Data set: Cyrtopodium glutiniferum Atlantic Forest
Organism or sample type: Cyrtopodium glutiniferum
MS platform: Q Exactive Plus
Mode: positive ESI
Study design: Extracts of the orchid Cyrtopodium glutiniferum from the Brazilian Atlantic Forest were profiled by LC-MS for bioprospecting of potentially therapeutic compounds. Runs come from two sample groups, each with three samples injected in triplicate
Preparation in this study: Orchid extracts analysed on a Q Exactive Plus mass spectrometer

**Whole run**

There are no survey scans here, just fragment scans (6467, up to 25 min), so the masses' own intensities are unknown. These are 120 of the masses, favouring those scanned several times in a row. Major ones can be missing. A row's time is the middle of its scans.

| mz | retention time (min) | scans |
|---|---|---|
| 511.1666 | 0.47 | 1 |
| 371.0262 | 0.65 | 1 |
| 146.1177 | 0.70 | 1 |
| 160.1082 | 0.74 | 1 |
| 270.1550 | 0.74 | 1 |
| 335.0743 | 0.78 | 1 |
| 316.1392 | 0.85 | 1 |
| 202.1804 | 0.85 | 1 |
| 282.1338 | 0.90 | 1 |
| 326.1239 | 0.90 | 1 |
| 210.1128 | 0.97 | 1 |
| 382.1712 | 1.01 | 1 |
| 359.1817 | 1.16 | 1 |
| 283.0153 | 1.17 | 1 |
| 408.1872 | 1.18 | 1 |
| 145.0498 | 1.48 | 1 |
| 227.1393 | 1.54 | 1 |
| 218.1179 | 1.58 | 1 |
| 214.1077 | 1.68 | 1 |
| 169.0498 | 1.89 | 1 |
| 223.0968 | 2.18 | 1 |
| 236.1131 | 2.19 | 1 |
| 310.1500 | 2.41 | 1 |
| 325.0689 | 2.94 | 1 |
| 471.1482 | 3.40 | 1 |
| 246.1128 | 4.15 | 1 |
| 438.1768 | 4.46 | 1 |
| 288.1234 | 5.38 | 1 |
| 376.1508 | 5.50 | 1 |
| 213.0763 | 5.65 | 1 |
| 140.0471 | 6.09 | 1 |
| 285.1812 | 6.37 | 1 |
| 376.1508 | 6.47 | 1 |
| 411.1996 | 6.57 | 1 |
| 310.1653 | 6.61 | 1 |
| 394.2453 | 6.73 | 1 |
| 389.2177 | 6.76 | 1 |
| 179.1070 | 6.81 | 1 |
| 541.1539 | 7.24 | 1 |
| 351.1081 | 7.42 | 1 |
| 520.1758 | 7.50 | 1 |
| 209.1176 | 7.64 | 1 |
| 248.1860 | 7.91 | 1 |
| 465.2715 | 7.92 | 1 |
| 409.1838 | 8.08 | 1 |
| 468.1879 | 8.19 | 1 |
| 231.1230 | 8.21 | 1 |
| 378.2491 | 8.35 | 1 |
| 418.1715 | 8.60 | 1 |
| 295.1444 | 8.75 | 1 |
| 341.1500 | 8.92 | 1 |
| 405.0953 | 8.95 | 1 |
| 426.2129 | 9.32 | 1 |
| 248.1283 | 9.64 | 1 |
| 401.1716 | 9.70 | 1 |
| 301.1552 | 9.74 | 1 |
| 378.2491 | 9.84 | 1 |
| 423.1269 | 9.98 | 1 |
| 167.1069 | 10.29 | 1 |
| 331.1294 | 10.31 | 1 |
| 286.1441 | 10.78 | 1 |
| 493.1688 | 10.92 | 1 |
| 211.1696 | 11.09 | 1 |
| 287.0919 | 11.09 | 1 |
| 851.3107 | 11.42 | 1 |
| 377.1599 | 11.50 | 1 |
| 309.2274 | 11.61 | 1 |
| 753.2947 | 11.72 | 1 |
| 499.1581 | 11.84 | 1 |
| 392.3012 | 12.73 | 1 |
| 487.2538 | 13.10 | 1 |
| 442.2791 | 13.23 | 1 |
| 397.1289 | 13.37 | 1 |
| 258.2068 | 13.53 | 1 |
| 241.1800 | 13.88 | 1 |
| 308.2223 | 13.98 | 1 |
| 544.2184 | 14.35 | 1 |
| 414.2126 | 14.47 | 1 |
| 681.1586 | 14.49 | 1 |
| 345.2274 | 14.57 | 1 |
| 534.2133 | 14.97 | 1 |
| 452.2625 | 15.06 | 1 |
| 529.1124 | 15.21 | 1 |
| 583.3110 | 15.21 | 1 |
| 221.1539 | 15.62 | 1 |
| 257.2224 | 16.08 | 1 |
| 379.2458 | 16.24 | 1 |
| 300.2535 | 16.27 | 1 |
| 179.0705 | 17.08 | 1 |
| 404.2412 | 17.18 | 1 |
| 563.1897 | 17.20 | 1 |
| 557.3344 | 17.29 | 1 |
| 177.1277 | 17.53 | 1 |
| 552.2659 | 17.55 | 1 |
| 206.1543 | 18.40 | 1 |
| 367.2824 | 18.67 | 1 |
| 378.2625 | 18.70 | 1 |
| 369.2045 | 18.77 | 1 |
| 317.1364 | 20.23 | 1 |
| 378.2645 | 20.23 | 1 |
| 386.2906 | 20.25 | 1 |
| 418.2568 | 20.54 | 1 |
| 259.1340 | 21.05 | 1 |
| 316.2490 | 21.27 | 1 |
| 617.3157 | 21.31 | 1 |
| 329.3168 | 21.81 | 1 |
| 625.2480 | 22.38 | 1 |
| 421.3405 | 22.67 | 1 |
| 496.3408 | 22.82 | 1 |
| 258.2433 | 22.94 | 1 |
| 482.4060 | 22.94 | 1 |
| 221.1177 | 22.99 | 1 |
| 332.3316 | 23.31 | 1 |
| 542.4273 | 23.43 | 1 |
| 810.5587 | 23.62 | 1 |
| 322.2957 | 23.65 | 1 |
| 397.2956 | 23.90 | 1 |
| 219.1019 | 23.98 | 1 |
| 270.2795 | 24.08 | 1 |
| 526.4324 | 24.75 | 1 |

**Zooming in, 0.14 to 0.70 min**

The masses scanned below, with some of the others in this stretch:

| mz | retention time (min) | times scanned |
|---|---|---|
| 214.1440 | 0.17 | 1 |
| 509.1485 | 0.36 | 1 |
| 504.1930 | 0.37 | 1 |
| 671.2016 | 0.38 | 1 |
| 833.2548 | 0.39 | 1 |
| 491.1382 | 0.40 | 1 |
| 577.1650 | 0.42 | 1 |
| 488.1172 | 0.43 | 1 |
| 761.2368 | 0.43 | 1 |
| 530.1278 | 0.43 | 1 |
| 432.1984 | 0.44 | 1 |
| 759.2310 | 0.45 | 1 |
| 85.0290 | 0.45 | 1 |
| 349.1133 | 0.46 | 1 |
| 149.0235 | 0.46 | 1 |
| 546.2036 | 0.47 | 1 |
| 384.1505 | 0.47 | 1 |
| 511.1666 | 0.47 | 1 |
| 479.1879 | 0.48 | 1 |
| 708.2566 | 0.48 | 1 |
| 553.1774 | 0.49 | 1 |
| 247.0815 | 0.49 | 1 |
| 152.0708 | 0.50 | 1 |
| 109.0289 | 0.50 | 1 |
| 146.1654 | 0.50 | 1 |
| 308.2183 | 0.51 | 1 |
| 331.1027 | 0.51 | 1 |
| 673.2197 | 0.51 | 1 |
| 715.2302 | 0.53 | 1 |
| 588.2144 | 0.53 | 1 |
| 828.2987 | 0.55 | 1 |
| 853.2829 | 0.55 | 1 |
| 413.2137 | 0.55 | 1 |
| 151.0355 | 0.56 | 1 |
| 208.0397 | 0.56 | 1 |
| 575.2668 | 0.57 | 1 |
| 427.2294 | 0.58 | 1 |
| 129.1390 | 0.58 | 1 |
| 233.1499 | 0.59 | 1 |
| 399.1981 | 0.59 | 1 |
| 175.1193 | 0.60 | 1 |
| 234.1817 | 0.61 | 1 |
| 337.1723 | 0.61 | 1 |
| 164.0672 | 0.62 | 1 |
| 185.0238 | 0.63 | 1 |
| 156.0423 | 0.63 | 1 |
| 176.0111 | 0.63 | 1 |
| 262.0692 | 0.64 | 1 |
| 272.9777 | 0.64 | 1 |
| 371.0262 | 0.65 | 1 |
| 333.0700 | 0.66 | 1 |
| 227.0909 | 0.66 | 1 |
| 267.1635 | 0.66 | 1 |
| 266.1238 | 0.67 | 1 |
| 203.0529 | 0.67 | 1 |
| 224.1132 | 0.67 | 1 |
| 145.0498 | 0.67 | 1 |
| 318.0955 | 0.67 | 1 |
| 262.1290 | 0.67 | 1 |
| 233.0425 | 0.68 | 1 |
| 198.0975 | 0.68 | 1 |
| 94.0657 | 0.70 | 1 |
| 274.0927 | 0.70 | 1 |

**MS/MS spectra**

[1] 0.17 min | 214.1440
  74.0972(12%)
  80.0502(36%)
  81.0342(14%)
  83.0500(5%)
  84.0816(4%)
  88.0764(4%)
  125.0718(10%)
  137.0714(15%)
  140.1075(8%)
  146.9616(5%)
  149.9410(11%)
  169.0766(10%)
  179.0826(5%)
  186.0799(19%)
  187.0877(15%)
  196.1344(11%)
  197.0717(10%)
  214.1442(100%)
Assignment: Ion formula probably C11H20NO3+.

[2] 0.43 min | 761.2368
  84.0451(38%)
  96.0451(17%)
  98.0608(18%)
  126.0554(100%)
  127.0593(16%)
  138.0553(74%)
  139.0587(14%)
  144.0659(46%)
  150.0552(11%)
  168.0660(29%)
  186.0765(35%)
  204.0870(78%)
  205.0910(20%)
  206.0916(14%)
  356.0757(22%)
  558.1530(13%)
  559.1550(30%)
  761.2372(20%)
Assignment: Low-mass fragments fit 168.0660 C8H10NO3+, 144.0659 C6H10NO3+, 138.0553 C7H8NO2+, 126.0554 C6H8NO2+, 98.0608 C5H8NO+, 96.0451 C5H6NO+, 84.0451 C4H6NO+. Commonly read as 84.0451 (glutamate or glutamine fragment), though other structures fit.

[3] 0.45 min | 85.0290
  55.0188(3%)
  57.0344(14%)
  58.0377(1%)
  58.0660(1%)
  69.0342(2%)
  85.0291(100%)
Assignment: Precursor loses CO to 57.0344, CH2O to 55.0188. Low-mass fragments fit 69.0342 C4H5O+.

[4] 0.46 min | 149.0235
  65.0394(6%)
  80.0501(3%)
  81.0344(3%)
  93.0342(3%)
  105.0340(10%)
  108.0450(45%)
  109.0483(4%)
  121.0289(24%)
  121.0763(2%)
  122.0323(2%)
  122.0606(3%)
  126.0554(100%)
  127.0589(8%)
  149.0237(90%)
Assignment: The ion is C8H5O3+.

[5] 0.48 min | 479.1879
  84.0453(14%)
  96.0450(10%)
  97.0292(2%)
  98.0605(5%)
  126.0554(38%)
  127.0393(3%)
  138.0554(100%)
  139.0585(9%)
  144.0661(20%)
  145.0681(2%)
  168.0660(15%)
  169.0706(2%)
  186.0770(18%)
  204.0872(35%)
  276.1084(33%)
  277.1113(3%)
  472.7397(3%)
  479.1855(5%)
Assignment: [M+H-H2O]+ of C19H32N2O13; probably (NAG)(NAM)-None, CC(=O)NC1C(OC2C(CO)OC(O)C(NC(C)=O)C2OC(C)C(=O)O)OC(CO)C(O)C1O or a near isomer. (p = 0.81). Class: Organooxygen compounds.
Peak formulas, by exact mass:
- 479.1855 C19H31N2O12+ precursor
- 276.1084 C11H18NO7+
- 204.0872 C8H14NO5+
- 186.0770 C8H12NO4+
- 168.0660 C8H10NO3+
- 144.0661 C6H10NO3+
- 138.0554 C7H8NO2+
- 126.0554 C6H8NO2+
- 98.0605 C5H8NO+
- 96.0450 C5H6NO+
- 84.0453 C4H6NO+
Ranked candidates:
- 0.24 (NAG)(NAM)-None, CC(=O)NC1C(OC2C(CO)OC(O)C(NC(C)=O)C2OC(C)C(=O)O)OC(CO)C(O)C1O as [M+H-H2O]+
- 0.07 (NAG)(anNAM)-None, CC(=O)NC1C(OC2C3COC(O3)C(NC(C)=O)C2OC(C)C(=O)O)OC(CO)C(O)C1O as [M+H]+
- 0.07 beta-MurNAc-(1->4)-GlcpNAc, CC(=O)NC1C(O)OC(CO)C(OC2OC(CO)C(O)C(OC(C)C(=O)O)C2NC(C)=O)C1O as [M+H-H2O]+
- 0.03 CC(=O)NC1C(OC(=O)C(C)OC2C(O)C(CO)OC(O)C2NC(C)=O)OC(CO)C(O)C1O as [M+H-H2O]+
- 0.59 not listed

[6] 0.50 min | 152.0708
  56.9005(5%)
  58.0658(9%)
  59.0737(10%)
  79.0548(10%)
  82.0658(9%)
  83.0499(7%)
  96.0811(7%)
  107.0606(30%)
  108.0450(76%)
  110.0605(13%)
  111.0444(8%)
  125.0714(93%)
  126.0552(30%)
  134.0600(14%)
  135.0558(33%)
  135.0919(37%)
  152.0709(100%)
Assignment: The ion is C8H10NO2+.

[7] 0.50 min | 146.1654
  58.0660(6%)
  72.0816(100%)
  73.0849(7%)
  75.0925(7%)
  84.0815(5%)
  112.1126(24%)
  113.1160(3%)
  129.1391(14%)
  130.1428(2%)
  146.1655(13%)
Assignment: [M+H]+ of spermidine (C7H19N3); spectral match. NCCCCNCCCN. (Organonitrogen compounds).
Peak formulas, by exact mass:
- 146.1655 C7H20N3+ precursor
- 129.1391 C7H17N2+ (NH3 lost)
- 75.0925 C3H11N2+ (C4H9N lost)
- 72.0816 C4H10N+ (*CCCCN)
- 58.0660 C3H8N+ (C4H12N2 lost)

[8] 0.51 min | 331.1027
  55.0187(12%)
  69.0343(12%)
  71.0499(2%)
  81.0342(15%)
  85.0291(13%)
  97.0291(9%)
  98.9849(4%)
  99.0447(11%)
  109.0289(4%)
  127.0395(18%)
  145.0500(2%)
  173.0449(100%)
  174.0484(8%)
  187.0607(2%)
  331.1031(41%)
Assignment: Ion formula probably C14H19O9+. (p = 0.64).
Peak formulas, by exact mass:
- 331.1031 C14H19O9+ precursor
- 173.0449 C7H9O5+ (C7H10O4 lost)
- 127.0395 C6H7O3+
- 109.0289 C6H5O2+
- 99.0447 C5H7O2+
- 97.0291 C5H5O2+
- 85.0291 C4H5O2+
- 81.0342 C5H5O+
- 69.0343 C4H5O+
- 55.0187 C3H3O+

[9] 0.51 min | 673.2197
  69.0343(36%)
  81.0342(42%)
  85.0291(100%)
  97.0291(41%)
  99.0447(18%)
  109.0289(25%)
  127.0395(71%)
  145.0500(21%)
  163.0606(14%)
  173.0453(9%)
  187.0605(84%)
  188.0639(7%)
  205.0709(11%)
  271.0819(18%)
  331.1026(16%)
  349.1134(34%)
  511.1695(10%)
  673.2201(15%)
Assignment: Likely formula C26H40O20 ([M+H]+, ion C26H41O20+). (p = 0.75).
Peak formulas, by exact mass:
- 673.2201 C26H41O20+ precursor
- 511.1695 C20H31O15+ (C6H10O5 lost)
- 271.0819 C12H15O7+
- 205.0709 C8H13O6+
- 187.0605 C8H11O5+
- 173.0453 C7H9O5+
- 163.0606 C6H11O5+
- 145.0500 C6H9O4+
- 127.0395 C6H7O3+
- 109.0289 C6H5O2+
- 99.0447 C5H7O2+
- 97.0291 C5H5O2+
- 85.0291 C4H5O2+
- 81.0342 C5H5O+
- 69.0343 C4H5O+

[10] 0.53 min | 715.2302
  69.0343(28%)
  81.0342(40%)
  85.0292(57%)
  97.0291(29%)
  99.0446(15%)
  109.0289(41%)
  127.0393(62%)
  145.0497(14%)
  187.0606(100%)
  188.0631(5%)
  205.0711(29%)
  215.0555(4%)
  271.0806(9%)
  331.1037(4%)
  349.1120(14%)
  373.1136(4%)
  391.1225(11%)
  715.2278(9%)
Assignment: Ion formula probably C28H43O21+. (p = 0.64).
Peak formulas, by exact mass:
- 715.2278 C28H43O21+ precursor
- 215.0555 C9H11O6+
- 205.0711 C8H13O6+
- 187.0606 C8H11O5+
- 145.0497 C6H9O4+
- 127.0393 C6H7O3+
- 109.0289 C6H5O2+
- 99.0446 C5H7O2+
- 97.0291 C5H5O2+
- 85.0292 C4H5O2+
- 81.0342 C5H5O+
- 69.0343 C4H5O+

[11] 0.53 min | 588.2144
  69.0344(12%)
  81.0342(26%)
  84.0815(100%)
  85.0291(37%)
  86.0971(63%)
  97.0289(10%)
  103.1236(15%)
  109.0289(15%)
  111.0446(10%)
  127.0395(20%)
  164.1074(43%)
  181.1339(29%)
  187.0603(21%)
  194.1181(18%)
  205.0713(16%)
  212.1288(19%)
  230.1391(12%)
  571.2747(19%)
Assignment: The ion is C22H38NO17+. This scan alone may not settle the call. (p = 0.96).
Peak formulas, by exact mass:
- 230.1391 C11H20NO4+
- 212.1288 C11H18NO3+
- 205.0713 C8H13O6+
- 194.1181 C11H16NO2+
- 187.0603 C8H11O5+
- 164.1074 C10H14NO+
- 127.0395 C6H7O3+
- 111.0446 C6H7O2+
- 109.0289 C6H5O2+
- 97.0289 C5H5O2+
- 85.0291 C4H5O2+
- 81.0342 C5H5O+
- 69.0344 C4H5O+

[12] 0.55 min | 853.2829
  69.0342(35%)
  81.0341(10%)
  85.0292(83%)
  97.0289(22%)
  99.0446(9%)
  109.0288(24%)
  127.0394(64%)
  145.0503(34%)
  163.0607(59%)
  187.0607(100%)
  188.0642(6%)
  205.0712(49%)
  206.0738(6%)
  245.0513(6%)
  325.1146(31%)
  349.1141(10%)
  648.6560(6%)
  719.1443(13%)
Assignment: Ion formula probably C32H53O26+. (p = 0.79).
Peak formulas, by exact mass:
- 349.1141 C14H21O10+
- 325.1146 C12H21O10+
- 245.0513 C6H13O10+
- 205.0712 C8H13O6+
- 187.0607 C8H11O5+
- 163.0607 C6H11O5+
- 145.0503 C6H9O4+
- 127.0394 C6H7O3+
- 109.0288 C6H5O2+
- 99.0446 C5H7O2+
- 97.0289 C5H5O2+
- 85.0292 C4H5O2+
- 81.0341 C5H5O+
- 69.0342 C4H5O+

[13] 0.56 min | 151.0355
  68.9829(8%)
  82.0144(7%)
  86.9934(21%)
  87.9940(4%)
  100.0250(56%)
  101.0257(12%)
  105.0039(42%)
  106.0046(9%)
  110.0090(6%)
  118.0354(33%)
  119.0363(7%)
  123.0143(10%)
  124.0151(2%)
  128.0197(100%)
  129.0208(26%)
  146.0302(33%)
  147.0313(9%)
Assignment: Likely magnesium adduct ion: MgC5H7N2O2+. (p = 0.79)

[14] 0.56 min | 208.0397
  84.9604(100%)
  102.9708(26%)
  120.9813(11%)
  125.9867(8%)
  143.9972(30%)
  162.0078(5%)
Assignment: Likely calcium adduct ion: CaC7H10N3O2+. (p = 0.80)

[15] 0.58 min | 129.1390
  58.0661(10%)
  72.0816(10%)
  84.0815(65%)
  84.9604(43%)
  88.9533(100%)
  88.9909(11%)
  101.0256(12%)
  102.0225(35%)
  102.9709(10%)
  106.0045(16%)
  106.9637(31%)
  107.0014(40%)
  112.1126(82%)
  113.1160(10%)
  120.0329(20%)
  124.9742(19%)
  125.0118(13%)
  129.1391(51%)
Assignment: Appears at about the same time as scan 7, and the two masses fit one molecule, C7H19N3, as [M+H]+ there and [M+H-NH3]+ here. The ion is then C7H17N2+.

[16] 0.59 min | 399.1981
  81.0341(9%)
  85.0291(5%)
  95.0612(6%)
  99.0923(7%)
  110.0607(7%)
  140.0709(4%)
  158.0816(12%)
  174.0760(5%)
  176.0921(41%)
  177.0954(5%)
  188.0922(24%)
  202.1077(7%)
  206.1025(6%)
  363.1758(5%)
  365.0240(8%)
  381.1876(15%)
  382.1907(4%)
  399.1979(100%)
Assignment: Precursor loses H2O to 381.1876. Candidate ion formulas, none certain: C15H31N2O10+, score 0.82. Top candidate: [M+H]+ of C15H30N2O10. If C15H31N2O10+: fragments: 381.1876 C15H29N2O9+, 206.1025 C8H16NO5+, 202.1077 C9H16NO4+, 188.0922 C8H14NO4+, 176.0921 C7H14NO4+, 174.0760 C7H12NO4+, 158.0816 C7H12NO3+, 140.0709 C7H10NO2+, 110.0607 C6H8NO+, 99.0923 C5H11N2+, 95.0612 C5H7N2+, 85.0291 C4H5O2+, 81.0341 C5H5O+.

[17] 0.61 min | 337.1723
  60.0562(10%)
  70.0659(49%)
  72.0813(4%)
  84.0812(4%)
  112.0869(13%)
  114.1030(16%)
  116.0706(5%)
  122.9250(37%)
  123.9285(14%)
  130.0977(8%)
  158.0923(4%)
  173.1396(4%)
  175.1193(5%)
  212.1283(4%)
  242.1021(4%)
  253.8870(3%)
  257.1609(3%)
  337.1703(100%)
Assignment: Low-mass fragments fit 130.0977 C5H12N3O+, 114.1030 C5H12N3+, 84.0812 C5H10N+, 72.0813 C4H10N+.

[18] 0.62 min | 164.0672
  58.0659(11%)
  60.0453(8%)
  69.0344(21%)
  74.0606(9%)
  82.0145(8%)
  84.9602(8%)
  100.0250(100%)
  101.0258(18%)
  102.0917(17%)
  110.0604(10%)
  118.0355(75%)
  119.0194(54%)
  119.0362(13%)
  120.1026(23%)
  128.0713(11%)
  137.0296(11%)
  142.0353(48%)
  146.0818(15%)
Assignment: Low-mass fragments fit 128.0713 C6H10NO2+, 110.0604 C6H8NO+, 74.0606 C3H8NO+.

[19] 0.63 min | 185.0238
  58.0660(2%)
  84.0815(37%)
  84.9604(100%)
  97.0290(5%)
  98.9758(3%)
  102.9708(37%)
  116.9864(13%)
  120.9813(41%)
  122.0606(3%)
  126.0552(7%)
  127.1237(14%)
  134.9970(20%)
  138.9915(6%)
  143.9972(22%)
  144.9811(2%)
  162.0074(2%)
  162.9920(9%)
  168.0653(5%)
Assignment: Likely calcium adduct ion: CaC5H9N2O3+. (p = 0.68)

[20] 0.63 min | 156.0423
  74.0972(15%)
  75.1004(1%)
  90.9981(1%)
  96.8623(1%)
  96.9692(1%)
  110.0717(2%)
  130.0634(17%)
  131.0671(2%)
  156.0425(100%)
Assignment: No confident match or formula.

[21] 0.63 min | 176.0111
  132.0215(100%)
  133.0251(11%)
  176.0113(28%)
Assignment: Ion formula probably C7H7KNO2+. This ion alone may not settle the call. (p = 0.75).
Peak formulas, by exact mass:
- 176.0113 C7H7KNO2+ precursor
- 132.0215 C6H7KN+ (CO2 lost)

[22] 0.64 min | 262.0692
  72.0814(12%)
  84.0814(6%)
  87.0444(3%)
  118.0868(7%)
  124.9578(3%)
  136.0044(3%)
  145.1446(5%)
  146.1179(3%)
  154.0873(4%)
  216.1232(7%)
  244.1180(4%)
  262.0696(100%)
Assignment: Ion formula probably C8H17KNO6+. This ion alone may not settle the call. (p = 0.87).
Peak formulas, by exact mass:
- 262.0696 C8H17KNO6+ precursor
- 154.0873 C8H12NO2+
- 118.0868 C5H12NO2+ (C3H5KO4 lost)
- 87.0444 C4H7O2+ (C4H10KNO4 lost)
- 84.0814 C5H10N+ (C3H7KO6 lost)
- 72.0814 C4H10N+ (C4H7KO6 lost)

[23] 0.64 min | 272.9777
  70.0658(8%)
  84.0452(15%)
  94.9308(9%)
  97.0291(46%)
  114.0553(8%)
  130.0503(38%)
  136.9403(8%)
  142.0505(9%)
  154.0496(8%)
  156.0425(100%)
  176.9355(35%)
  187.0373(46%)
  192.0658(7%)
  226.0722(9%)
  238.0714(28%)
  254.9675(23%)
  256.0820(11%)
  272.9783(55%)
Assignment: Precursor loses H2O to 254.9675. Low-mass fragments fit 70.0658 C4H8N+.

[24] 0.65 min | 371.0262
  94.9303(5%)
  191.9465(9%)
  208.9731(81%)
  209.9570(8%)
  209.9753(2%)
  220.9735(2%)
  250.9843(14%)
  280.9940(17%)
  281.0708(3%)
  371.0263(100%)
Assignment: Likely inorganic or metal-containing ion. (p = 0.80)

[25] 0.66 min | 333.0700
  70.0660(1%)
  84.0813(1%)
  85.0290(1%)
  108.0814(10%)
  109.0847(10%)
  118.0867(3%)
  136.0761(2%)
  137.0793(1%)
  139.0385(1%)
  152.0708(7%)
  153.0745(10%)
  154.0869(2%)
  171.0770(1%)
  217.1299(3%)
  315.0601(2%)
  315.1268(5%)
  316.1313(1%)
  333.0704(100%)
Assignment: Precursor loses H2O to 315.0601. Low-mass fragments fit 171.0770 C7H11N2O3+, 154.0869 C8H12NO2+, 136.0761 C8H10NO+, 118.0867 C5H12NO2+, 108.0814 C7H10N+, 85.0290 C4H5O2+, 84.0813 C5H10N+. Commonly read as 136.0761 (tyrosine immonium), though other structures fit.

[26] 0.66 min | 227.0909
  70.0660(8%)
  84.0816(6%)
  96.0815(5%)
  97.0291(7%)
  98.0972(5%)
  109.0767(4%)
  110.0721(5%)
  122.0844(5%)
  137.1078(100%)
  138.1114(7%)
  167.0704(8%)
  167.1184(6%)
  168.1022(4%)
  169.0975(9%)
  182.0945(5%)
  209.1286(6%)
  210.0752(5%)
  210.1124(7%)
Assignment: Ion formula probably C7H16KN4O2+. This ion alone may not settle the call.

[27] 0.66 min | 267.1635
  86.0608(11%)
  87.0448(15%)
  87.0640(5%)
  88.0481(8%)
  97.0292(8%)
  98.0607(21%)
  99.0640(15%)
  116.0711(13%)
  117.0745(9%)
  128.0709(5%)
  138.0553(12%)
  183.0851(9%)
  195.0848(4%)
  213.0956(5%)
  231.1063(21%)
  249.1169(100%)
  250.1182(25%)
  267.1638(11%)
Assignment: Unknown.

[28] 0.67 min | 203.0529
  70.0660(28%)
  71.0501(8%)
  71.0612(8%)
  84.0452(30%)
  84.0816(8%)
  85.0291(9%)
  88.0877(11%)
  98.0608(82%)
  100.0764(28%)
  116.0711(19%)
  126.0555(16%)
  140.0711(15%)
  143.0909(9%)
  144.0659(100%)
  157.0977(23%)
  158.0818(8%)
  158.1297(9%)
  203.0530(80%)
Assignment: Low-mass fragments fit 126.0555 C6H8NO2+, 98.0608 C5H8NO+, 84.0452 C4H6NO+. Commonly read as 84.0452 (glutamate or glutamine fragment), though other structures fit.

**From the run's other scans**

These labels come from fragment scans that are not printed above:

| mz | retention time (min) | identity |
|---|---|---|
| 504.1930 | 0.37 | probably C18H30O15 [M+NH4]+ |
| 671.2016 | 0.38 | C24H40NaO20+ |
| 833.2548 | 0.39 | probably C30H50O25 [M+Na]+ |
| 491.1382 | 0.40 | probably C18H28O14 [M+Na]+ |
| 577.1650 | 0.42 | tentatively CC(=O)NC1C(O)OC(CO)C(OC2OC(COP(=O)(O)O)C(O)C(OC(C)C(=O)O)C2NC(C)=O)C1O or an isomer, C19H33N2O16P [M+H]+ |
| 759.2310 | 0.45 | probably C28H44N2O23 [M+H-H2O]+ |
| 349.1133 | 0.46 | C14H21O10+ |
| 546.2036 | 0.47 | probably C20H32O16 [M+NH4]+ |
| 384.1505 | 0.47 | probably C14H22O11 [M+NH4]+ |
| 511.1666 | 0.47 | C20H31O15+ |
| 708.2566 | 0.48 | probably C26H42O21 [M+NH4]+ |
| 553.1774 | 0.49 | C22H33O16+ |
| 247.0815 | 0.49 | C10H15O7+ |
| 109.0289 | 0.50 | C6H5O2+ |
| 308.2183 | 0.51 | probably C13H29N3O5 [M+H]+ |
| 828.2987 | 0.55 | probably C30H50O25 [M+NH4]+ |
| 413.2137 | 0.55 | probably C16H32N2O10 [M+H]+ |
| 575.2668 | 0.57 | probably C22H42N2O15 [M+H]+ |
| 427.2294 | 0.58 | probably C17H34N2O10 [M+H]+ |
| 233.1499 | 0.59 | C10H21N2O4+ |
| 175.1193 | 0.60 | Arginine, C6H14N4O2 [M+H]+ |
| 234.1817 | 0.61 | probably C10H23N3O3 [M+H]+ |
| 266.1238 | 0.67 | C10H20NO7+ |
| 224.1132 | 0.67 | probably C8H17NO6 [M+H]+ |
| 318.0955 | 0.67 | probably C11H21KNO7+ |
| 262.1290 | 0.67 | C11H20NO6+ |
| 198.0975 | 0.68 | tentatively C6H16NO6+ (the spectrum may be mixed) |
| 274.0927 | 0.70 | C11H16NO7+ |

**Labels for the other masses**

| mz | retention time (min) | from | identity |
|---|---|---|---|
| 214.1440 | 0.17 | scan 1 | tentatively C11H20NO3+ |
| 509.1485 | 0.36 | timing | probably [M+Na]+ of the molecule that gives 504.1930 (C18H30O15) |
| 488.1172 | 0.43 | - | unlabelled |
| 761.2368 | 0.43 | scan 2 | unlabelled |
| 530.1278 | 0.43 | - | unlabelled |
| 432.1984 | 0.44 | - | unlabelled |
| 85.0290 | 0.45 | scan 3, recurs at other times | unlabelled (perhaps background, or a peak's tail) |
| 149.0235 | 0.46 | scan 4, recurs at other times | probably C8H5O3+ (perhaps background, or a peak's tail) |
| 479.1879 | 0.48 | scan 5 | likely (NAG)(NAM)-None or an isomer, C19H32N2O13 [M+H-H2O]+ |
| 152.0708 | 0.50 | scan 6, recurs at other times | probably C8H10NO2+ (perhaps background, or a peak's tail) |
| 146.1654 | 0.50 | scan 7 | putatively spermidine, C7H19N3 [M+H]+ |
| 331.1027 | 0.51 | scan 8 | tentatively C14H19O9+ |
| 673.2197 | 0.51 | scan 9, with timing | probably [M+H-H2O]+ of the molecule that gives 708.2566 (C26H42O21) |
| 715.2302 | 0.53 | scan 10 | tentatively C28H43O21+ |
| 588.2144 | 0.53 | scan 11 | probably C22H38NO17+ |
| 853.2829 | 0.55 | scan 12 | tentatively C32H53O26+ |
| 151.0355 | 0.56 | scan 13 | probably a magnesium adduct ion |
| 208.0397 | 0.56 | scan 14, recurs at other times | probably a calcium adduct ion (perhaps background, or a peak's tail) |
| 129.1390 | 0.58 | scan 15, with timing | probably [M+H-NH3]+ of the molecule that gives 146.1654 (putatively spermidine) |
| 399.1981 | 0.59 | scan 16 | unlabelled |
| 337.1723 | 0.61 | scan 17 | unlabelled |
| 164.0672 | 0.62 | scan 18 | unlabelled |
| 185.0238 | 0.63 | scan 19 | probably a calcium adduct ion |
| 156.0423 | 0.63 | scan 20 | unlabelled |
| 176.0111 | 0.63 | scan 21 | tentatively C7H7KNO2+ |
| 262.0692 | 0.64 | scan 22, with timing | probably [M+K]+ of the molecule that gives 224.1132 (C8H17NO6) |
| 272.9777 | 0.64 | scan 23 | unlabelled |
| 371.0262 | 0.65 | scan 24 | probably an inorganic or metal-containing ion |
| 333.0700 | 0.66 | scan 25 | unlabelled |
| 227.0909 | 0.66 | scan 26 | tentatively C7H16KN4O2+ |
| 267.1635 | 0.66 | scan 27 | unlabelled |
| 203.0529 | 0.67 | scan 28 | unlabelled |
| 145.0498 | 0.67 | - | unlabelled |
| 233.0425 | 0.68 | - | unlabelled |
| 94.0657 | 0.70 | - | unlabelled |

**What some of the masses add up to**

- At 0.37 min, 2 masses probably come from one molecule, C18H30O15: 504.1930 [M+NH4]+ and 509.1485 [M+Na]+.
- At 0.48 min, 2 masses probably come from one molecule, C26H42O21: 708.2566 [M+NH4]+ and 673.2197 [M+H-H2O]+.
- At 0.50 min, 2 masses probably come from one molecule, putatively spermidine (C7H19N3): 146.1654 [M+H]+ and 129.1390 [M+H-NH3]+.
- At 0.67 min, 2 masses probably come from one molecule, C8H17NO6: 224.1132 [M+H]+ and 262.0692 [M+K]+.